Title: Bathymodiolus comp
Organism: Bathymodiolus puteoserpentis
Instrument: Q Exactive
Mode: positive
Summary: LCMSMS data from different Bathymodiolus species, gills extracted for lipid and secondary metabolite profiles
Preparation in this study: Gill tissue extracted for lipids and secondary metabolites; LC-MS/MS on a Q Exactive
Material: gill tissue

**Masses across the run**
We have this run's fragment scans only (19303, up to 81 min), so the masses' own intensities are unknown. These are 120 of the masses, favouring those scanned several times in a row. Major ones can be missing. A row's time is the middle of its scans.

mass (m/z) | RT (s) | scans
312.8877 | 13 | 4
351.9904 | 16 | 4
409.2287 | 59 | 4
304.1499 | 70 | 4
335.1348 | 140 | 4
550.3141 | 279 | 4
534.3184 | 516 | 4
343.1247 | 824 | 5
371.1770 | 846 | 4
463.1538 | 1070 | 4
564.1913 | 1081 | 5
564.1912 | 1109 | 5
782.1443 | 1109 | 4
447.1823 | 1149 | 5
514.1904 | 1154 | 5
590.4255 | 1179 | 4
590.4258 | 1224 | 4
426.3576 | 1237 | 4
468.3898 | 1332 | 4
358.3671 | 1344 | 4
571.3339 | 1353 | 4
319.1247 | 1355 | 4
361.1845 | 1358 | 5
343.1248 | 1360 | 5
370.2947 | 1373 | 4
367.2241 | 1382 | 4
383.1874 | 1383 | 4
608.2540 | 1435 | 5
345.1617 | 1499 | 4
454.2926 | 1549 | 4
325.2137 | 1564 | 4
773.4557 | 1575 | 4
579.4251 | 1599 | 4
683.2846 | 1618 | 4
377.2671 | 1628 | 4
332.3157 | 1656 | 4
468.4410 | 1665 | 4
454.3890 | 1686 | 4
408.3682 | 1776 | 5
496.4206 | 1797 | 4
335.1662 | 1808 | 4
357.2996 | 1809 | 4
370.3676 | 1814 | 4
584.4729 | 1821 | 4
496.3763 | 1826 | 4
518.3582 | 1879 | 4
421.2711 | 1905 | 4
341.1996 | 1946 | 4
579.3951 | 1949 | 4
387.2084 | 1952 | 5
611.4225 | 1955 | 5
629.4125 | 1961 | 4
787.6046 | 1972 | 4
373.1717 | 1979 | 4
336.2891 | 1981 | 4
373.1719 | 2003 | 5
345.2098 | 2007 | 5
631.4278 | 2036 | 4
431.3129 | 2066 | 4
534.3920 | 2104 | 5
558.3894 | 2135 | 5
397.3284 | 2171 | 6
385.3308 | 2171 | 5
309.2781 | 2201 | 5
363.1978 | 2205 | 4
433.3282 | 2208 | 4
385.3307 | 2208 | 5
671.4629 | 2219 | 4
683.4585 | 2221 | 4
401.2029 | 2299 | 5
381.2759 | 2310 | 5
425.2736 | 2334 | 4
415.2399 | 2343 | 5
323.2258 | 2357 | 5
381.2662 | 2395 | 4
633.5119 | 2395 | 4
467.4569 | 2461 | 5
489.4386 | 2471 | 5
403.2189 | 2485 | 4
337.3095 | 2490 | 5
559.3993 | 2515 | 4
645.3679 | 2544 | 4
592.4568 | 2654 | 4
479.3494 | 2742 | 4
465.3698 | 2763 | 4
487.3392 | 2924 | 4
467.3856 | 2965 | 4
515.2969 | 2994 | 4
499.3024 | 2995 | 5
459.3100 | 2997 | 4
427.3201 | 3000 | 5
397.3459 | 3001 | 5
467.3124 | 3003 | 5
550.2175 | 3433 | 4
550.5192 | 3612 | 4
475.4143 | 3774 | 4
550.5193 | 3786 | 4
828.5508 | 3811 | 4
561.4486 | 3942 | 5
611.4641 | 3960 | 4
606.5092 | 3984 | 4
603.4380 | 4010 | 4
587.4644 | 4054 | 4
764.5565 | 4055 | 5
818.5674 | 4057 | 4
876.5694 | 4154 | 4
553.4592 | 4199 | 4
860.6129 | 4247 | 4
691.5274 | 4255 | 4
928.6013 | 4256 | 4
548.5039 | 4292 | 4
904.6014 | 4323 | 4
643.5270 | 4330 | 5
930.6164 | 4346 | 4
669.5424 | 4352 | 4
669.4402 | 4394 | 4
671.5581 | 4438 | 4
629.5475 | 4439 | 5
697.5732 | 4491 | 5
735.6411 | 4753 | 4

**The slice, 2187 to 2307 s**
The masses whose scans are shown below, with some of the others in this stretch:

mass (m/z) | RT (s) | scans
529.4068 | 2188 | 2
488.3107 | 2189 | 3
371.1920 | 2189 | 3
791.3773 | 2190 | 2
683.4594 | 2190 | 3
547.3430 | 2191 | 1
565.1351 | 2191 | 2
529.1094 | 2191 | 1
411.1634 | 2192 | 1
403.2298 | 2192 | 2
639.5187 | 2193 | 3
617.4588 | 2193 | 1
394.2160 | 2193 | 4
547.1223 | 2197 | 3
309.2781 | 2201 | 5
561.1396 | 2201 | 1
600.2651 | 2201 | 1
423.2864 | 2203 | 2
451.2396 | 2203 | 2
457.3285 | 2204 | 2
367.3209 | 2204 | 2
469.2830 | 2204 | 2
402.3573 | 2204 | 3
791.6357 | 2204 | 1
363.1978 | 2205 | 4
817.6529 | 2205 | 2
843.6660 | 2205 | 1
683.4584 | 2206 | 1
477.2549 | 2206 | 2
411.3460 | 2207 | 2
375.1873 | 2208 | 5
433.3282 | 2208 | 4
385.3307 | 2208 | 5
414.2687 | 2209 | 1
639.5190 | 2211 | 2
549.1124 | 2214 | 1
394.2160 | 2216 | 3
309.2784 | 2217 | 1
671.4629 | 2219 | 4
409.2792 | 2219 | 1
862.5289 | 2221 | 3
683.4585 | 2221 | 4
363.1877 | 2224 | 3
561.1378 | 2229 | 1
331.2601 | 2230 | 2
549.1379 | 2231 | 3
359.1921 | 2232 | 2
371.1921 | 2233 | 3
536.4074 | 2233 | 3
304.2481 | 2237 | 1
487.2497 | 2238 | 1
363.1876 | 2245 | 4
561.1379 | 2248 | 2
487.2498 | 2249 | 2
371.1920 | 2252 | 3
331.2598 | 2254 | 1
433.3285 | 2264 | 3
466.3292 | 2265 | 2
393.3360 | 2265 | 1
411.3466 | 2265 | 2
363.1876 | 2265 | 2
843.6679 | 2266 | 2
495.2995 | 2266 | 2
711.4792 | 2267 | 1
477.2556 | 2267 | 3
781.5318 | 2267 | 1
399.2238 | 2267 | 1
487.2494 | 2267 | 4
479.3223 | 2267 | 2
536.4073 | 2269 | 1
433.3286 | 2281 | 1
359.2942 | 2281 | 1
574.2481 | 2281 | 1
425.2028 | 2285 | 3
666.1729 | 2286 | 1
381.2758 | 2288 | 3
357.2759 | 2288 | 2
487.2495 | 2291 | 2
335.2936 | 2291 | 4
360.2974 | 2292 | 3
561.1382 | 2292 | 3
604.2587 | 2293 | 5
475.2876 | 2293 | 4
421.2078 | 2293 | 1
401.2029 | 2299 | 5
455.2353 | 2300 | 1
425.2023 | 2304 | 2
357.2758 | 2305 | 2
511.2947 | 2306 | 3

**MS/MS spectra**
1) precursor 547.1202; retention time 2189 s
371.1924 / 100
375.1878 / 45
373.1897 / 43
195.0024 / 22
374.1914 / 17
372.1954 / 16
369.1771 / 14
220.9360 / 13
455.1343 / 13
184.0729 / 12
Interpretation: Unknown.

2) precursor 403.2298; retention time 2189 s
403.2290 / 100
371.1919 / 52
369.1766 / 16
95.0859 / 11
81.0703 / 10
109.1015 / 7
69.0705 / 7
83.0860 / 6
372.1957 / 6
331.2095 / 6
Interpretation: Reads as metal adduct ion.

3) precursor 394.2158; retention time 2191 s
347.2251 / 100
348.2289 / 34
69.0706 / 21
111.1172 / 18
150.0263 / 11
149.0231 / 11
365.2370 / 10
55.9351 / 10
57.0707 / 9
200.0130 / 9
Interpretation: Small ions: 111.1172 C8H15+, 69.0706 C5H9+.

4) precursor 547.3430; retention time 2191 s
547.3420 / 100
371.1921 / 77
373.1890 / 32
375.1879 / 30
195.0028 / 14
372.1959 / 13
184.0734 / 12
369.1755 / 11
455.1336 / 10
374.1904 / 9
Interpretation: Unassigned.

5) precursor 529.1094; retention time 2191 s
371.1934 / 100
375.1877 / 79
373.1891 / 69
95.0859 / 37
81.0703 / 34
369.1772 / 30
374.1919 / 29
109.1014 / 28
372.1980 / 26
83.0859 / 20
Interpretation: Small ions: 109.1014 C8H13+, 95.0859 C7H11+, 83.0859 C6H11+, 81.0703 C6H9+.

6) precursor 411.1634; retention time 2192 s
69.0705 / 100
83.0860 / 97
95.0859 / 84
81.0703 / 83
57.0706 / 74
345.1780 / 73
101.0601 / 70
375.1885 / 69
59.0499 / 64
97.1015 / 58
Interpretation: Mass differences fit HCl to 375.1885. Small ions: 101.0601 C5H9O2+, 97.1015 C7H13+, 95.0859 C7H11+, 83.0860 C6H11+, 81.0703 C6H9+, 69.0705 C5H9+, 59.0499 C3H7O+, 57.0706 C4H9+. Tentative formulas, best first: C20H27O9+, score 0.11.

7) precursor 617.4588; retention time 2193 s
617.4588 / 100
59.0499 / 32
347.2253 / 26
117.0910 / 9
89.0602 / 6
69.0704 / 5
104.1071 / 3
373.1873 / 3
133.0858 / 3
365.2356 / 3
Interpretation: Small ions: 117.0910 C6H13O2+, 104.1071 C5H14NO+, 89.0602 C4H9O2+, 69.0704 C5H9+, 59.0499 C3H7O+.

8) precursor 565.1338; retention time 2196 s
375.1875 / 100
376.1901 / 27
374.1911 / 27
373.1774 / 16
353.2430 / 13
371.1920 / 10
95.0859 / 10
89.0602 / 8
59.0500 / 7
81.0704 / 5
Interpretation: Small ions: 95.0859 C7H11+, 89.0602 C4H9O2+.

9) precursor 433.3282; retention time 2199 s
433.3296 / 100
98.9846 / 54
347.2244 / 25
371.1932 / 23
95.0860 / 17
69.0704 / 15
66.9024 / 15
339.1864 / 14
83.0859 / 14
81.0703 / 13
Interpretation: Ion formula C25H46NaO4+; adduct and structure open. This ion alone may not settle the call.
Peaks:
  433.3296 precursor
  95.0860 C7H11+
  83.0859 C6H11+
  81.0703 C6H9+
  69.0704 C5H9+

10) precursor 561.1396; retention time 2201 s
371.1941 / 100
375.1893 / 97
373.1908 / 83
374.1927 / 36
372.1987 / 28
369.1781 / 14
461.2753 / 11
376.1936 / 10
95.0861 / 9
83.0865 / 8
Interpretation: Small ions: 95.0861 C7H11+.

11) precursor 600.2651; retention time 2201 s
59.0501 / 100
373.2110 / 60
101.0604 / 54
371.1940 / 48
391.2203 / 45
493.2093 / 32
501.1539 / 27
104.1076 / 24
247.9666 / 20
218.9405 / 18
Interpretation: Small ions: 104.1076 C5H14NO+, 101.0604 C5H9O2+.

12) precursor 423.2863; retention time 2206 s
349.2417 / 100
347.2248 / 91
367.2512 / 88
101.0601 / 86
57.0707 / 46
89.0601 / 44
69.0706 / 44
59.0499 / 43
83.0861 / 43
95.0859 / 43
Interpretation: Ion formula probably C23H44KO4+. This ion alone may not settle the call.
Peaks:
  101.0601 C5H9O2+
  95.0859 C7H11+
  83.0861 C6H11+
  69.0706 C5H9+
  59.0499 C3H7O+
  57.0707 C4H9+

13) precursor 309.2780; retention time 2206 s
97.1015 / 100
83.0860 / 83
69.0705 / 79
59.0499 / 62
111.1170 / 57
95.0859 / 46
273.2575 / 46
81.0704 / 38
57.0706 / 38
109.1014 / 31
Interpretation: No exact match. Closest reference: FA 18:2 ([M+H]+ 281.2475), shifted by +28.0313 (+C2H4). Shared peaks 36, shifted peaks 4. Ion C20H37O2+, neutral C20H36O2. Reads as C2H4 more (chain two carbons longer, or two methyls). The scaffold is a hypothesis.
Peaks:
  273.2575 C20H33+ loss of 2 H2O
  111.1170 C8H15+ loss of C12H22O2
  109.1014 C8H13+
  97.1015 C7H13+
  95.0859 C7H11+
  83.0860 C6H11+
  81.0704 C6H9+
  69.0705 C5H9+
  57.0706 C4H9+

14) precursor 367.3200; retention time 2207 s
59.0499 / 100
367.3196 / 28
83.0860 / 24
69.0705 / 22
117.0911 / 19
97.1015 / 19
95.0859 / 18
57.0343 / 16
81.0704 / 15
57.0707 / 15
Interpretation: Ion formula C23H43O3+; adduct and structure open. Likely class: Glycerolipids. Possibly formed in the source.
Peaks:
  367.3196 precursor
  117.0911 C6H13O2+
  97.1015 C7H13+
  95.0859 C7H11+
  83.0860 C6H11+
  81.0704 C6H9+
  69.0705 C5H9+
  59.0499 C3H7O+
  57.0707 C4H9+
  57.0343 C3H5O+

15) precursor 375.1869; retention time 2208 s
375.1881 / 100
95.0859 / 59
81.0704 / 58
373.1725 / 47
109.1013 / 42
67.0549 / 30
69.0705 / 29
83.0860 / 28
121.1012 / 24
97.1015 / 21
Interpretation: Tentative formulas, best first: C15H27N4O7+, score 0.61; C14H31O11+, score 0.39. Top candidate: [M+H]+ of C15H26N4O7. Under C15H27N4O7+: fragments: 121.1012 C9H13+, 109.1013 C8H13+, 97.1015 C7H13+, 95.0859 C7H11+, 83.0860 C6H11+, 81.0704 C6H9+, 69.0705 C5H9+, 67.0549 C5H7+.

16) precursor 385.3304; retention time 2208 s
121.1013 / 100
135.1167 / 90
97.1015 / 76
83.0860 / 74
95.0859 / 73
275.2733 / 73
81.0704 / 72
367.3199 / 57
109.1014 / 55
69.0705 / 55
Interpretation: C23H45O4+; most likely C23H44O4 as [M+H]+. No structure assigned.
Peaks:
  275.2733 C20H35+
  135.1167 C10H15+
  121.1013 C9H13+
  109.1014 C8H13+
  97.1015 C7H13+
  95.0859 C7H11+
  83.0860 C6H11+
  81.0704 C6H9+
  69.0705 C5H9+

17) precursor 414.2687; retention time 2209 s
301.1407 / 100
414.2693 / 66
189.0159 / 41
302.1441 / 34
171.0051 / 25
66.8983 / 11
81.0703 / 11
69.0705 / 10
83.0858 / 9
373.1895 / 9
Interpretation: Ion formula C24H38NaO4+; adduct and structure open. What was isolated is the M+1 isotope of that ion.

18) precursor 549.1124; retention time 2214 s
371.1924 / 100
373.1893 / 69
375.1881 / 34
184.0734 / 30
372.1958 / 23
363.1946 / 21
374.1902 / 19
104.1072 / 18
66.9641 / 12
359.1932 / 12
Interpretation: Small ions: 104.1072 C5H14NO+.

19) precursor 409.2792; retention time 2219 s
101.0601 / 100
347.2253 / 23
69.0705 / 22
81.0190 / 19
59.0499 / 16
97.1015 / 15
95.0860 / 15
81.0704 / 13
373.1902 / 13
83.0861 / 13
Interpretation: C20H41O8+; most likely C20H40O8 as [M+H]+. No structure assigned. Likely class: Carboxylic acids and derivatives. A better scan would help confirm this.
Peaks:
  101.0601 C5H9O2+
  97.1015 C7H13+
  95.0860 C7H11+
  83.0861 C6H11+
  81.0704 C6H9+
  69.0705 C5H9+
  59.0499 C3H7O+

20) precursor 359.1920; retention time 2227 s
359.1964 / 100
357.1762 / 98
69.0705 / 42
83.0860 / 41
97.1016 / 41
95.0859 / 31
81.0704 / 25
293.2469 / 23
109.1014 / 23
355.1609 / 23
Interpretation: Tentative formulas, best first: C24H24FN2+, score 0.75; C14H31O10+, score 0.25. Top candidate: [M+H]+ of C24H23FN2. Under C24H24FN2+: fragment formulas: 109.1014 C8H13+, 97.1016 C7H13+, 95.0859 C7H11+, 83.0860 C6H11+, 81.0704 C6H9+, 69.0705 C5H9+.

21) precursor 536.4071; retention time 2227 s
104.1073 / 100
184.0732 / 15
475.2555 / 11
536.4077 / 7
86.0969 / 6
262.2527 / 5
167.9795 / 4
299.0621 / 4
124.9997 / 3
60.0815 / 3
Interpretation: Lipid LPC O-20:1 (C28H58NO6P, [M+H]+); chains and positions are not fixed.
Peaks:
  536.4077 precursor
  262.2527 C18H32N+
  184.0732 C5H15NO4P+
  104.1073 C5H14NO+
  86.0969 C5H12N+

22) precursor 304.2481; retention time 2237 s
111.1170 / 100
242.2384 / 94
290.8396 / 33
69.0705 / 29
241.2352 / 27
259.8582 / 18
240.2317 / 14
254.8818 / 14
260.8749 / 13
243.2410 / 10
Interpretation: [M+NH4]+ of C16H30O4; best candidate, uncertain: 2,2,4-Trimethyl-1,3-pentadienol diisobutyrate, CC(C)C(=O)OCC(C)(C)C(OC(=O)C(C)C)C(C)C.

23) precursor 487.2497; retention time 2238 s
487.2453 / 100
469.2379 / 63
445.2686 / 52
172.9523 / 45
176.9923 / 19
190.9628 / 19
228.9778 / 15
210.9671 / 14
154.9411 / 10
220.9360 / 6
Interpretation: No confident match or formula.

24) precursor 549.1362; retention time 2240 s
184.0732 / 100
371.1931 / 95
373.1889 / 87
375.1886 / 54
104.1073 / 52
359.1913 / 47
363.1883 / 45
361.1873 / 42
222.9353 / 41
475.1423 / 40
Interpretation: Small ions: 104.1073 C5H14NO+.

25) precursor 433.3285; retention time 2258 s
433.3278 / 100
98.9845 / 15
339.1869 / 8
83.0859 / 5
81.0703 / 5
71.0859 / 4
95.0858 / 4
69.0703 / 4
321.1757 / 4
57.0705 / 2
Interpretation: Ion formula C25H46NaO4+; adduct and structure open. This ion alone may not settle the call.
Peaks:
  433.3278 precursor
  95.0858 C7H11+
  83.0859 C6H11+
  81.0703 C6H9+
  71.0859 C5H11+
  69.0703 C5H9+
  57.0705 C4H9+

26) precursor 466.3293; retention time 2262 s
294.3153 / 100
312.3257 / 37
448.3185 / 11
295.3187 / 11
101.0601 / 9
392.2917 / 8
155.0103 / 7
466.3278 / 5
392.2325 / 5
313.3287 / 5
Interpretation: C23H49NO6P+; most likely C23H48NO6P as [M+H]+. No structure assigned.
Peaks:
  466.3278 precursor
  448.3185 C23H47NO5P+ loss of H2O
  294.3153 C20H40N+ loss of C3H9O6P
  155.0103 C3H8O5P+
  101.0601 C5H9O2+

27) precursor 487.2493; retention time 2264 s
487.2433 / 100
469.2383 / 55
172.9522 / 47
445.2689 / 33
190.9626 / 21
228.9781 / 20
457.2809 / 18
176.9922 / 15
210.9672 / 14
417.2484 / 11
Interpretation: No annotation.

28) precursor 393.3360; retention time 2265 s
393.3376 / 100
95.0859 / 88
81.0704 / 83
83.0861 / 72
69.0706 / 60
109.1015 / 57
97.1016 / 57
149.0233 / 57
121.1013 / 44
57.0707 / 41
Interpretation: Ion formula C25H45O3+; adduct and structure open. Likely class: Glycerolipids.
Peaks:
  393.3376 precursor
  121.1013 C9H13+
  109.1015 C8H13+
  97.1016 C7H13+
  95.0859 C7H11+
  83.0861 C6H11+
  81.0704 C6H9+
  69.0706 C5H9+
  57.0707 C4H9+

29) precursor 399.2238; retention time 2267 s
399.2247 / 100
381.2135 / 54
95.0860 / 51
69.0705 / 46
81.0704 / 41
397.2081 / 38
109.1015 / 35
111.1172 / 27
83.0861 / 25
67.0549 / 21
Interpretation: Mass differences fit H2O to 381.2135. Tentative formulas, best first: C18H31N4O6+, score 0.89. Top candidate: [M+H]+ of C18H30N4O6. Under C18H31N4O6+: assigned product ions: 381.2135 C18H29N4O5+, 111.1172 C8H15+, 109.1015 C8H13+, 95.0860 C7H11+, 83.0861 C6H11+, 81.0704 C6H9+, 69.0705 C5H9+, 67.0549 C5H7+.

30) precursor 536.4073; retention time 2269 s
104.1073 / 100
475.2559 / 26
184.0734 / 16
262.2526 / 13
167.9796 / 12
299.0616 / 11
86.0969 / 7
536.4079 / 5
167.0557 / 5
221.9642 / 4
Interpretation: Lipid LPC O-20:1 (C28H58NO6P, [M+H]+); chains and positions are not fixed.
Peaks:
  536.4079 precursor
  184.0734 C5H15NO4P+
  104.1073 C5H14NO+
  86.0969 C5H12N+

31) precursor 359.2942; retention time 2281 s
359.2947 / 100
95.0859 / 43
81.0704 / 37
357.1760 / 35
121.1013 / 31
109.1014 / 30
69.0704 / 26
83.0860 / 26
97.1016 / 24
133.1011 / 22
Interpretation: Ion formula C24H39O2+; adduct and structure open.
Peaks:
  359.2947 precursor
  133.1011 C10H13+
  121.1013 C9H13+
  109.1014 C8H13+
  97.1016 C7H13+
  95.0859 C7H11+
  83.0860 C6H11+
  81.0704 C6H9+
  69.0704 C5H9+

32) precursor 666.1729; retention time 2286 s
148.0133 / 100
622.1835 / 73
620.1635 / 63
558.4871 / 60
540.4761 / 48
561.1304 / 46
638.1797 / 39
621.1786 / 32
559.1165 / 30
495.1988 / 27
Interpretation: Mass differences fit CO to 638.1797.

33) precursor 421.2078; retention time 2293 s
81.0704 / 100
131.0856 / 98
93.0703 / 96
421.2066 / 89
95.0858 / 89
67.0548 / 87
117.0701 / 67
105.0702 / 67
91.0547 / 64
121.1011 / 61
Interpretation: Tentative formulas, best first: C19H33O10+, score 0.61; C20H29N4O6+, score 0.39. Top candidate: [M+H]+ of C19H32O10. Under C19H33O10+: assigned product ions: 131.0856 C10H11+, 121.1011 C9H13+, 117.0701 C9H9+, 105.0702 C8H9+, 95.0858 C7H11+, 93.0703 C7H9+, 91.0547 C7H7+, 81.0704 C6H9+, 67.0548 C5H7+. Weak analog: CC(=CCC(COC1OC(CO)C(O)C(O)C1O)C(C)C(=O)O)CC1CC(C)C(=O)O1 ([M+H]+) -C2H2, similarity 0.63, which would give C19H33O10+.

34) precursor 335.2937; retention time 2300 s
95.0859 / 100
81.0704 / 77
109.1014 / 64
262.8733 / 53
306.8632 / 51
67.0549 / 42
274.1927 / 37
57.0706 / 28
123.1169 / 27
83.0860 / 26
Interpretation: Ion formula probably C22H39O2+. A better scan would help confirm this.
Peaks:
  123.1169 C9H15+
  109.1014 C8H13+
  95.0859 C7H11+
  83.0860 C6H11+
  81.0704 C6H9+
  67.0549 C5H7+
  57.0706 C4H9+

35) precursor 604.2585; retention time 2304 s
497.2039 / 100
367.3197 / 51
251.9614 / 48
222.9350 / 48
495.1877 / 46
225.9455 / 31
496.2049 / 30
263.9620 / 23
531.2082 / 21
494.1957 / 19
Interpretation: Tentative formulas, best first: C26H47NNaO9S2+, score 0.27.

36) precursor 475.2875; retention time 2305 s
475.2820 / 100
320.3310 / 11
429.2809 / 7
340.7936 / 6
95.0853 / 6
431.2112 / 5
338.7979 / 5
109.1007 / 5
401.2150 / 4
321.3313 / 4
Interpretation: Small ions: 95.0853 C7H11+.

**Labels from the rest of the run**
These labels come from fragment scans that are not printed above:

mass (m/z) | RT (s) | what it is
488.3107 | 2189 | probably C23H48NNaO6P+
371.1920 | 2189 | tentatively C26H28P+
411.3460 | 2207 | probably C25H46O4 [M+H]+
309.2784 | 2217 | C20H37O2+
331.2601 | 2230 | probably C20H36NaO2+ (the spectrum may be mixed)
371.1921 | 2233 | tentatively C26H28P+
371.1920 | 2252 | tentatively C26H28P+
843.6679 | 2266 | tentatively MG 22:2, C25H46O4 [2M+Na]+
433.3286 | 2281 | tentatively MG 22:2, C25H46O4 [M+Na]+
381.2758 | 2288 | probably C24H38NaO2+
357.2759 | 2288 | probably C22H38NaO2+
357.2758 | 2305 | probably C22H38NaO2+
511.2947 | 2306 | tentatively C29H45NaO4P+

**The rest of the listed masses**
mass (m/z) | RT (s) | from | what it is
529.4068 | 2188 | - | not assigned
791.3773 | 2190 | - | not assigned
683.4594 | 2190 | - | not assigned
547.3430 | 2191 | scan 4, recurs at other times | not assigned (perhaps background, or a peak's tail)
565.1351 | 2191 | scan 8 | not assigned
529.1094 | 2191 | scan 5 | not assigned
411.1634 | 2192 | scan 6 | not assigned
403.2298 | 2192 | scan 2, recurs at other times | probably a metal adduct ion (perhaps background, or a peak's tail)
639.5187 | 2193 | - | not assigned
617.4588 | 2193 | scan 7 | not assigned
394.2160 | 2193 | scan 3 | not assigned
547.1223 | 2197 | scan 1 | not assigned
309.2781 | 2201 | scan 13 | probably C20H36O2 [M+H]+
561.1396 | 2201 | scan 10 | not assigned
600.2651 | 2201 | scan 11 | not assigned
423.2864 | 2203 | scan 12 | tentatively C23H44KO4+
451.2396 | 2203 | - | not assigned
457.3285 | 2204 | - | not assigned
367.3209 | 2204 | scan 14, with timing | probably [M+H-H2O]+ of the molecule that gives 385.3307 (C23H44O4)
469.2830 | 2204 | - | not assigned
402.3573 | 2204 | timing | probably [M+NH4]+ of the molecule that gives 385.3307 (C23H44O4)
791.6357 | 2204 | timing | probably [2M+Na]+ of the molecule that gives 385.3307 (C23H44O4)
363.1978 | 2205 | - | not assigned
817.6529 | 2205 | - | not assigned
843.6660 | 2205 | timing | probably [2M+Na]+ of the molecule that gives 411.3460 (C25H46O4)
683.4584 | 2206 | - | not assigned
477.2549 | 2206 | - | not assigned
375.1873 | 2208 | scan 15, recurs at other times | not assigned (perhaps background, or a peak's tail)
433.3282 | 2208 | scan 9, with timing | probably [M+Na]+ of the molecule that gives 411.3460 (C25H46O4)
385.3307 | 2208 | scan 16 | probably C23H44O4 [M+H]+
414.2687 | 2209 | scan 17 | perhaps an isotope peak of C24H38NaO4+
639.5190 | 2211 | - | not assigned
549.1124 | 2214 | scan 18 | not assigned
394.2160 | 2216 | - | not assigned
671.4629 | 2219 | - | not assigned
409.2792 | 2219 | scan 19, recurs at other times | probably C20H40O8 [M+H]+ (perhaps background, or a peak's tail)
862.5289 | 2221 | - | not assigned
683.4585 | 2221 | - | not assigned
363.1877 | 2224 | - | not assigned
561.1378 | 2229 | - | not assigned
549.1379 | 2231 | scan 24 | not assigned
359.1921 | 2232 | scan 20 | not assigned
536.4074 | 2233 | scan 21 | LPC O-20:1, C28H58NO6P [M+H]+
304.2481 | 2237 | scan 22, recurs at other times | tentatively 2,2,4-Trimethyl-1,3-pentadienol diisobutyrate, C16H30O4 [M+NH4]+, usually a lab contaminant (perhaps background, or a peak's tail)
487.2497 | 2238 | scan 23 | not assigned
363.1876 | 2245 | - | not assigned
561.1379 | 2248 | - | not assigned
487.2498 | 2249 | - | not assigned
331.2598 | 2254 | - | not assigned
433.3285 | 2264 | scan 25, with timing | probably [M+Na]+ of the molecule that gives 843.6679 (tentatively MG 22:2)
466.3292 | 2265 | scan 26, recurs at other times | probably C23H48NO6P [M+H]+ (perhaps background, or a peak's tail)
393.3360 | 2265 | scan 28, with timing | probably [M+H-H2O]+ of the molecule that gives 843.6679 (tentatively MG 22:2)
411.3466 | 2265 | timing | probably [M+H]+ of the molecule that gives 843.6679 (tentatively MG 22:2)
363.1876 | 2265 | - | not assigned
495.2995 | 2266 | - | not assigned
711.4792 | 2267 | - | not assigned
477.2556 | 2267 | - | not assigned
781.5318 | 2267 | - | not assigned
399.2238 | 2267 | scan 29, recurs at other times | not assigned (perhaps background, or a peak's tail)
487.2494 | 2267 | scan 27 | not assigned
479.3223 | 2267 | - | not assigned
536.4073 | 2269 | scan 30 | LPC O-20:1, C28H58NO6P [M+H]+
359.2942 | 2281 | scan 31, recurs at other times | C24H39O2+ (perhaps background, or a peak's tail)
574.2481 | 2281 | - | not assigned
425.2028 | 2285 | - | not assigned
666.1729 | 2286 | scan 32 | not assigned
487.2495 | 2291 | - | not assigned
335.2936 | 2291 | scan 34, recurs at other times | tentatively C22H39O2+ (perhaps background, or a peak's tail)
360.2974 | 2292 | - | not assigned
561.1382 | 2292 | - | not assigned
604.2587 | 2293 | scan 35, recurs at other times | not assigned (perhaps background, or a peak's tail)
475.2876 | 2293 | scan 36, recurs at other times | not assigned (perhaps background, or a peak's tail)
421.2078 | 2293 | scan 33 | not assigned
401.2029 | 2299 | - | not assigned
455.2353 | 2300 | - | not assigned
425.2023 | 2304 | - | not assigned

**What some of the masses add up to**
- At 2207 s, 3 masses probably come from one molecule, C25H46O4: 411.3460 [M+H]+, 433.3282 [M+Na]+ and 843.6660 [2M+Na]+.
- At 2208 s, 4 masses probably come from one molecule, C23H44O4: 385.3307 [M+H]+, 402.3573 [M+NH4]+, 367.3209 [M+H-H2O]+ and 791.6357 [2M+Na]+.
- At 2266 s, 4 masses probably come from one molecule, tentatively MG 22:2 (C25H46O4): 843.6679 [2M+Na]+, 411.3466 [M+H]+, 433.3285 [M+Na]+ and 393.3360 [M+H-H2O]+.